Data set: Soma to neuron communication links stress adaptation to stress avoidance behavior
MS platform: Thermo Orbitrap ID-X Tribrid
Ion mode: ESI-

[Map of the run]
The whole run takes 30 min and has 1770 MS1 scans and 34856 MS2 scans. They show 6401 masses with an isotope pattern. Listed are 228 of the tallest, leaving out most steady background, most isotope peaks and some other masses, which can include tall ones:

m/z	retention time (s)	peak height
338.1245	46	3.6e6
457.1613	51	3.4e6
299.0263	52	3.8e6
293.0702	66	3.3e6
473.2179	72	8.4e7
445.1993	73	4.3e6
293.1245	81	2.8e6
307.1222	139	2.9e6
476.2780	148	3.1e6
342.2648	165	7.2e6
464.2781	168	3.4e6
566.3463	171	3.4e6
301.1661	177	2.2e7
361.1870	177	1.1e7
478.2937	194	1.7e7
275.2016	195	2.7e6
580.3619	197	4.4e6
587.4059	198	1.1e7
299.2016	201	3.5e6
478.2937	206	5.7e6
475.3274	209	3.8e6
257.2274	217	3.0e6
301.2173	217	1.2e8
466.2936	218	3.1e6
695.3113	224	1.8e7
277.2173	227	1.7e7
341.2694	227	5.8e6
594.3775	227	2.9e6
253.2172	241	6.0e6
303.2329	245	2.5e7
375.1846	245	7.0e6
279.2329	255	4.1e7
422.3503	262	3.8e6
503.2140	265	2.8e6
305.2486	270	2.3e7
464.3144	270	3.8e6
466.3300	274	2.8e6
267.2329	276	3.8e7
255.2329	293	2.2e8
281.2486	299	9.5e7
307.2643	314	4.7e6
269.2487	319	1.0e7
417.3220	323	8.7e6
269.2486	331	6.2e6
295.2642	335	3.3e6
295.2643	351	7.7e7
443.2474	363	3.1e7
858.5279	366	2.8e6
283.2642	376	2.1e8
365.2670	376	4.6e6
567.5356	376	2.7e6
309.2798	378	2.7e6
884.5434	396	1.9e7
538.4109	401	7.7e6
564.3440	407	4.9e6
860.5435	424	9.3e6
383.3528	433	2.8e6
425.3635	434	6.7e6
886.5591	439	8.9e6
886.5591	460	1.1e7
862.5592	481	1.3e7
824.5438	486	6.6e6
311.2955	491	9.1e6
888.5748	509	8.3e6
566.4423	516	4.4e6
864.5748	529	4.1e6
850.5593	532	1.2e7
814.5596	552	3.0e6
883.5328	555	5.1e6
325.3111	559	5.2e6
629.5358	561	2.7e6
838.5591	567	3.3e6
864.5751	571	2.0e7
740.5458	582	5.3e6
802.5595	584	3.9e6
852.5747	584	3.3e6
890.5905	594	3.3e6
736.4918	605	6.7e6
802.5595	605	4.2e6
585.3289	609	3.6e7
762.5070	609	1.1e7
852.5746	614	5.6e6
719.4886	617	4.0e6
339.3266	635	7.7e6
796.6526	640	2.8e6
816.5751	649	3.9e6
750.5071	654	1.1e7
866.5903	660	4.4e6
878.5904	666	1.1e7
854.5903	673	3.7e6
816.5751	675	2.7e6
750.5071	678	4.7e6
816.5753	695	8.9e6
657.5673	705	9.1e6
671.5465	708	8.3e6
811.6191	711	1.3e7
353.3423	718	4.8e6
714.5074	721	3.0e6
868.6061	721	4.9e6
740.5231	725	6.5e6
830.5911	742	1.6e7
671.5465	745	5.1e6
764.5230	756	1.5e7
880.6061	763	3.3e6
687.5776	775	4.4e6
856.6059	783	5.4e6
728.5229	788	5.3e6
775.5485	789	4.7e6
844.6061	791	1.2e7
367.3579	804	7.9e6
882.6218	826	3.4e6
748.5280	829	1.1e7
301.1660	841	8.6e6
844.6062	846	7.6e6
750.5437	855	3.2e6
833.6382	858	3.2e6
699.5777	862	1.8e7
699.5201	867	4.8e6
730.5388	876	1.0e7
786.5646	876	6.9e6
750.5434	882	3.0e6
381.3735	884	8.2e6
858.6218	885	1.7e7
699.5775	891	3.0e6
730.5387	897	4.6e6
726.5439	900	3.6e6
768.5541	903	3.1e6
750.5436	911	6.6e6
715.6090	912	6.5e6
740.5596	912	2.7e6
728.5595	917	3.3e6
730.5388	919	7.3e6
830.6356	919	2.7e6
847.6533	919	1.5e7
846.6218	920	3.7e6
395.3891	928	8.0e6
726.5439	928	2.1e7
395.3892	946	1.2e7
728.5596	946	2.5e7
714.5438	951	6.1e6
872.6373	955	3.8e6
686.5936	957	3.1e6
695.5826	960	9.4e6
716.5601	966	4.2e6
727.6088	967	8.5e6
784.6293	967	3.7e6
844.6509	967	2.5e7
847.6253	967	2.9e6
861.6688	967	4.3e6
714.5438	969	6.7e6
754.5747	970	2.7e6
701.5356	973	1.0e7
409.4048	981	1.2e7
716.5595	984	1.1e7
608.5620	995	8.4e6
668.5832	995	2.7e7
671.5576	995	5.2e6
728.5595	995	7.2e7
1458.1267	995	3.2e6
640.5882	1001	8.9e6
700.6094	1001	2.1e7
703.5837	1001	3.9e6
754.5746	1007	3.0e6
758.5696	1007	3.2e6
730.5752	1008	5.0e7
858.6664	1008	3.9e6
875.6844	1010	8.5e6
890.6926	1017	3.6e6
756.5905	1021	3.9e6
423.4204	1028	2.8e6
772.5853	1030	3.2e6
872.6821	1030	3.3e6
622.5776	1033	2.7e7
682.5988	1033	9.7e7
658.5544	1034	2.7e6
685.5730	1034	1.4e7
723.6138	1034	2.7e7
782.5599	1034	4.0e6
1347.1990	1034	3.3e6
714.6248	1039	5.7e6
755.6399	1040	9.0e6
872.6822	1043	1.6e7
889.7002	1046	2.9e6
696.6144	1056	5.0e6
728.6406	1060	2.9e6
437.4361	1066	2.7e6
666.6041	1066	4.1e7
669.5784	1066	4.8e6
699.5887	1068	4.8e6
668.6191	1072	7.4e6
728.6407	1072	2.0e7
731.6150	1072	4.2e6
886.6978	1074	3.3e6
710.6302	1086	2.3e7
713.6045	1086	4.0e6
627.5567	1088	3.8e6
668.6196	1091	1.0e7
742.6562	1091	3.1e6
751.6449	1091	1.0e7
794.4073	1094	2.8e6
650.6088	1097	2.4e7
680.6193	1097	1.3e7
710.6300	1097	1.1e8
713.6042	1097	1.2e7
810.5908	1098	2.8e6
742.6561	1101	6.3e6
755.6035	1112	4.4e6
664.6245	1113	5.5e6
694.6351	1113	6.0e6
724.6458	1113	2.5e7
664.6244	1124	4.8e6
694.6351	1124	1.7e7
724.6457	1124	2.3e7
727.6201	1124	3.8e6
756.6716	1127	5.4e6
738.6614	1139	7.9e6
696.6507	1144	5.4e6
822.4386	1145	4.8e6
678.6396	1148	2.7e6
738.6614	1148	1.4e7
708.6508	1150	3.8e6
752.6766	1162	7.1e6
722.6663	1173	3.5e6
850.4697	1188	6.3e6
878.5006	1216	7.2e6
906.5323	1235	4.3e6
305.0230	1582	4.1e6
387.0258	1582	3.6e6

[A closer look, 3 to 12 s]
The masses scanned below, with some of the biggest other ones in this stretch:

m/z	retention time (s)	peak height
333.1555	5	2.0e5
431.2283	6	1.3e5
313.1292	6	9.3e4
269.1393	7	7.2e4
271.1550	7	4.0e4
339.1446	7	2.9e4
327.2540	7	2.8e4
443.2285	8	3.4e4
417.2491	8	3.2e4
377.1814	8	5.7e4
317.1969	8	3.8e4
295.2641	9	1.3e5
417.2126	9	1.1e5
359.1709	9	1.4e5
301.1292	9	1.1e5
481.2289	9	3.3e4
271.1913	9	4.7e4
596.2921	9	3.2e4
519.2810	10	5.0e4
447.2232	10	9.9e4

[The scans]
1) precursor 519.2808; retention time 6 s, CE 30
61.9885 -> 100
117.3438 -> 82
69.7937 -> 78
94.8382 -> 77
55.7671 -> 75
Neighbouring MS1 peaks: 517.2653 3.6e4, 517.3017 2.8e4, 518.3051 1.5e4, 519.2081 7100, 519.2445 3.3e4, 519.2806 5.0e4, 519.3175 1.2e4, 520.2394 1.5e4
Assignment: Tentative composition C25H43O11-. This scan alone may not settle the call. Some main peaks are unassigned, so the spectrum may be mixed. The spectrum may be mixed.

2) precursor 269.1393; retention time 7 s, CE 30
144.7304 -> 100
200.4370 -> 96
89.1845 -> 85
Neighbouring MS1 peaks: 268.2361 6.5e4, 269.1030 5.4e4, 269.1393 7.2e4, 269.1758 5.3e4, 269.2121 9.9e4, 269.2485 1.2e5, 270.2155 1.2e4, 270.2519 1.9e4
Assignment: Composition C14H21O5-; not identified further. This scan alone may not settle the call. The spectrum may be mixed.

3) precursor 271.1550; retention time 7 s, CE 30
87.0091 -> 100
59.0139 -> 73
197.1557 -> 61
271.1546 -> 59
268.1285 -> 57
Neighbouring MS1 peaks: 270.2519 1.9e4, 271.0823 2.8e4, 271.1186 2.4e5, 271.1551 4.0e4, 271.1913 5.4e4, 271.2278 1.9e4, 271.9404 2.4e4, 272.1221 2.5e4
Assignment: Tentative composition C14H23O5-. (p = 0.90) The spectrum may be mixed.
Peak assignments:
59.0139 C2H3O2-
87.0091 C3H3O3-
271.1546 C14H23O5- precursor

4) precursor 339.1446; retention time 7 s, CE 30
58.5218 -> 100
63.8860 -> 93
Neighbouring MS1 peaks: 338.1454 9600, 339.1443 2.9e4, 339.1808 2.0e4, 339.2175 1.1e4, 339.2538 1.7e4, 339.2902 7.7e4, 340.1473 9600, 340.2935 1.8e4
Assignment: Tentative composition C17H23O7-. This ion alone may not settle the call. The spectrum may be mixed.

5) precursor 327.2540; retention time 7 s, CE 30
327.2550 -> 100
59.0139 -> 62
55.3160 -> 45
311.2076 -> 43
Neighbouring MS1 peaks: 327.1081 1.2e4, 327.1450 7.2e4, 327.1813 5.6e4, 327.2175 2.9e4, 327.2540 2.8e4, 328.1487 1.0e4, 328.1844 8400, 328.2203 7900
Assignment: Tentative composition C19H35O4-. This scan alone may not settle the call. The spectrum may be mixed.

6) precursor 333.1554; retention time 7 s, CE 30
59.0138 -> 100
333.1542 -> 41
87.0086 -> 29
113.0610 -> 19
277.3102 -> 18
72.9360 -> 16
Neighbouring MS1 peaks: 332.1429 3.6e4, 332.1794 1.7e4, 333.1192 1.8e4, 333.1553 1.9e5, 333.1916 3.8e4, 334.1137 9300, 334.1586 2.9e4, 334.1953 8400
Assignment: Tentative composition C15H25O8-. (p = 0.89).
Peak assignments:
59.0138 C2H3O2-
87.0086 C3H3O3-
113.0610 C6H9O2-
333.1542 C15H25O8- precursor

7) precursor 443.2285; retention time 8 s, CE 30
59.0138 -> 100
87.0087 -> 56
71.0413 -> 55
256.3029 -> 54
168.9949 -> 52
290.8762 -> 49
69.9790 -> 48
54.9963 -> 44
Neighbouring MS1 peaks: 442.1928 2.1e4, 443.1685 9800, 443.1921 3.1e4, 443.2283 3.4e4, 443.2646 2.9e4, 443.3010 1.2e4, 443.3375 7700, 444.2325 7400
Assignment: Tentative composition C22H35O9-. This ion alone may not settle the call. Some main peaks are unassigned, so the spectrum may be mixed. The spectrum may be mixed.

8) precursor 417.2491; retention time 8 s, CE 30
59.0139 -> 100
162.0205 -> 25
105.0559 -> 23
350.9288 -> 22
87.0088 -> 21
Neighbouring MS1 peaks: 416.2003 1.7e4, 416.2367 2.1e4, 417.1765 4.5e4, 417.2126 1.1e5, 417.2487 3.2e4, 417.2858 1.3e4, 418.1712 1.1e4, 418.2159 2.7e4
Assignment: Tentative composition C21H37O8-. (p = 0.64) The spectrum may be mixed.
Peak assignments:
59.0139 C2H3O2-
87.0088 C3H3O3-
105.0559 C4H9O3-

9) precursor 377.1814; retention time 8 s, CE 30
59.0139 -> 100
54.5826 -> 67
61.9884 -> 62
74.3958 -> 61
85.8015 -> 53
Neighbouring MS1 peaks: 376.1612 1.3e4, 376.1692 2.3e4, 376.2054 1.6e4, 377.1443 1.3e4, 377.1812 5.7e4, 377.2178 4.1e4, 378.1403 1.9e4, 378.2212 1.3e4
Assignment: Tentative composition C17H29O9-. This scan alone may not settle the call. Some main peaks are unassigned, so the spectrum may be mixed.

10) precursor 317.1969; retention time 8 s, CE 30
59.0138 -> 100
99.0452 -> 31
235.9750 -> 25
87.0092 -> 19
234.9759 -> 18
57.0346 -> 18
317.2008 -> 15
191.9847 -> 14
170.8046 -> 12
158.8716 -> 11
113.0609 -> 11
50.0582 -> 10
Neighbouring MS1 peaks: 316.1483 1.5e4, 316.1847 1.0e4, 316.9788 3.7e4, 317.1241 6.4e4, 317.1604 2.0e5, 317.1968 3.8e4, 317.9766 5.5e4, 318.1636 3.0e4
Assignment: Tentative composition C16H29O6-. (p = 0.61) The spectrum may be mixed.
Peak assignments:
57.0346 C3H5O-
59.0138 C2H3O2-
87.0092 C3H3O3-
99.0452 C5H7O2-
113.0609 C6H9O2-
317.2008 C16H29O6- precursor

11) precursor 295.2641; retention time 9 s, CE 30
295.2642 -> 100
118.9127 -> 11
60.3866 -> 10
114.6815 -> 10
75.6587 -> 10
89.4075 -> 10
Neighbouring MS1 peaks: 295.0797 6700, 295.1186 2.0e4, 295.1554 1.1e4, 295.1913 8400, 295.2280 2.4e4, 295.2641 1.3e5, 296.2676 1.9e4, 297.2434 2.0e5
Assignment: Tentative composition C19H35O2-. This scan alone may not settle the call.

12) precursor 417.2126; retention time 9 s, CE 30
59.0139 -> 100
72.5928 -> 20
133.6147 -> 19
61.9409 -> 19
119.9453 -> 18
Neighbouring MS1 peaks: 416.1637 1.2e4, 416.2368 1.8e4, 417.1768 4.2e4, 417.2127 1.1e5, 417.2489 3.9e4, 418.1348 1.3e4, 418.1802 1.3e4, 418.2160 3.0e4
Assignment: Composition C20H33O9-; not identified further. This scan alone may not settle the call. (p = 0.96).
Peak assignments:
59.0139 C2H3O2-

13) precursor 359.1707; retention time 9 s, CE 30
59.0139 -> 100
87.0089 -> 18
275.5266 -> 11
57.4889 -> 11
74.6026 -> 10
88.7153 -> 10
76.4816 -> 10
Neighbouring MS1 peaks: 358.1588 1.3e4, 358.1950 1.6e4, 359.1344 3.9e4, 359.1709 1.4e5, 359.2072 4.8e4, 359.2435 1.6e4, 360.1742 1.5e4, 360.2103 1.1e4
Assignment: Composition C17H27O8-; not identified further. (p = 0.97).
Peak assignments:
59.0139 C2H3O2-
87.0089 C3H3O3-

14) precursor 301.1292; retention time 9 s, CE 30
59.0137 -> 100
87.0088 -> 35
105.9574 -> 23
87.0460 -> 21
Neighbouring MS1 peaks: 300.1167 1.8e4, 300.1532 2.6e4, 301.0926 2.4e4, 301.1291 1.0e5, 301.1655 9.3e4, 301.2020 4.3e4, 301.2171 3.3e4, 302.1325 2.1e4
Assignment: Tentative composition C14H21O7-. (p = 0.88) The spectrum may be mixed.
Peak assignments:
59.0137 C2H3O2-
87.0088 C3H3O3-
87.0460 C4H7O2-

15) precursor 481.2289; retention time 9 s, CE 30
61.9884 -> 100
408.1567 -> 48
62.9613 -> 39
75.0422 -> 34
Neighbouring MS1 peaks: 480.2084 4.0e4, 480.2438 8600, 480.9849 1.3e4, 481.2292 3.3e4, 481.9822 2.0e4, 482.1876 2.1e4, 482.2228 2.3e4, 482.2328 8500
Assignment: Tentative composition C21H37O12-. This ion alone may not settle the call. Some main peaks are unassigned, so the spectrum may be mixed. The spectrum may be mixed.

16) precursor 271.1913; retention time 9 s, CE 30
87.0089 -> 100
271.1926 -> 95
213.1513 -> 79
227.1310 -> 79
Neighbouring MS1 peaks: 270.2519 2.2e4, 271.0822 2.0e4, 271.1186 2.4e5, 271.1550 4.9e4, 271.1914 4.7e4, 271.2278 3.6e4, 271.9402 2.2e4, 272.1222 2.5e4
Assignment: Tentative composition C15H27O4-. The spectrum may be mixed.

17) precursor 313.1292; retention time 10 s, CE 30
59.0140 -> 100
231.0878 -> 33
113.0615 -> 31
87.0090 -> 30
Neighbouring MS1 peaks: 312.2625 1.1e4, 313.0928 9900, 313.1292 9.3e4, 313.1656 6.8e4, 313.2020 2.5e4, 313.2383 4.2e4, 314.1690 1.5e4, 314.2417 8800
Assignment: Tentative composition C15H21O7-. (p = 0.64) The spectrum may be mixed.
Peak assignments:
59.0140 C2H3O2-
87.0090 C3H3O3-
113.0615 C6H9O2-
231.0878 C10H15O6-

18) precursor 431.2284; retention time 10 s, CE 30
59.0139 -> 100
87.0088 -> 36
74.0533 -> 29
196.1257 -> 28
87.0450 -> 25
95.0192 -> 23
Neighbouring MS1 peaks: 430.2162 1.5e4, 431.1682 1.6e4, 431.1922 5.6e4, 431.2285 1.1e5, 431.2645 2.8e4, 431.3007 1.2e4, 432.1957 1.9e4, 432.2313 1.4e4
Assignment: Composition C21H35O9-; not identified further. This scan alone may not settle the call. (p = 0.96) The spectrum may be mixed.
Peak assignments:
59.0139 C2H3O2-
87.0088 C3H3O3-
87.0450 C4H7O2-
196.1257 C15H16-•

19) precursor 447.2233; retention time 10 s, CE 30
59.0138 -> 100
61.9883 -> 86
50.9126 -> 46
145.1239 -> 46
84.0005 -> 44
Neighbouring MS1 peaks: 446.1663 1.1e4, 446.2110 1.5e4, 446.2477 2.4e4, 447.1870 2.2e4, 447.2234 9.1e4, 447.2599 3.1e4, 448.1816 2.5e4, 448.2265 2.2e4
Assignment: Tentative composition C21H35O10-. This scan alone may not settle the call. Some main peaks are unassigned, so the spectrum may be mixed.

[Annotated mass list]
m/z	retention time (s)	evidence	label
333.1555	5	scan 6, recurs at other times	tentatively C15H25O8- (perhaps background, or a peak's tail)
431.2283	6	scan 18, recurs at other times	probably C21H35O9- (the spectrum may be mixed) (perhaps background, or a peak's tail)
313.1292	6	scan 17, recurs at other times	tentatively C15H21O7- (the spectrum may be mixed) (perhaps background, or a peak's tail)
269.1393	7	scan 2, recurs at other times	probably C14H21O5- (the spectrum may be mixed) (perhaps background, or a peak's tail)
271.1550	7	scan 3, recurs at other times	tentatively C14H23O5- (the spectrum may be mixed) (perhaps background, or a peak's tail)
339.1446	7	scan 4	tentatively C17H23O7- (the spectrum may be mixed)
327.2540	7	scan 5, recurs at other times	tentatively C19H35O4- (the spectrum may be mixed) (perhaps background, or a peak's tail)
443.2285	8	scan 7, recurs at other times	tentatively C22H35O9- (the spectrum may be mixed) (perhaps background, or a peak's tail)
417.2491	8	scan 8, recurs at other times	tentatively C21H37O8- (the spectrum may be mixed) (perhaps background, or a peak's tail)
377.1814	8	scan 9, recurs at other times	tentatively C17H29O9- (the spectrum may be mixed) (perhaps background, or a peak's tail)
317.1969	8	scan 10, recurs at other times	tentatively C16H29O6- (the spectrum may be mixed) (perhaps background, or a peak's tail)
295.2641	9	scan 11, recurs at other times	tentatively C19H35O2- (perhaps background, or a peak's tail)
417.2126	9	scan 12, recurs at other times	probably C20H33O9- (perhaps background, or a peak's tail)
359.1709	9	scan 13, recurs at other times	C17H27O8- (perhaps background, or a peak's tail)
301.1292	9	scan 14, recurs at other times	tentatively C14H21O7- (the spectrum may be mixed) (perhaps background, or a peak's tail)
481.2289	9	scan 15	tentatively C21H37O12- (the spectrum may be mixed)
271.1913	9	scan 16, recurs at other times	tentatively C15H27O4- (the spectrum may be mixed) (perhaps background, or a peak's tail)
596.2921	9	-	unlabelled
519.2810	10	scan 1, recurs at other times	tentatively C25H43O11- (the spectrum may be mixed) (perhaps background, or a peak's tail)
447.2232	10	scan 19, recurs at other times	tentatively C21H35O10- (the spectrum may be mixed) (perhaps background, or a peak's tail)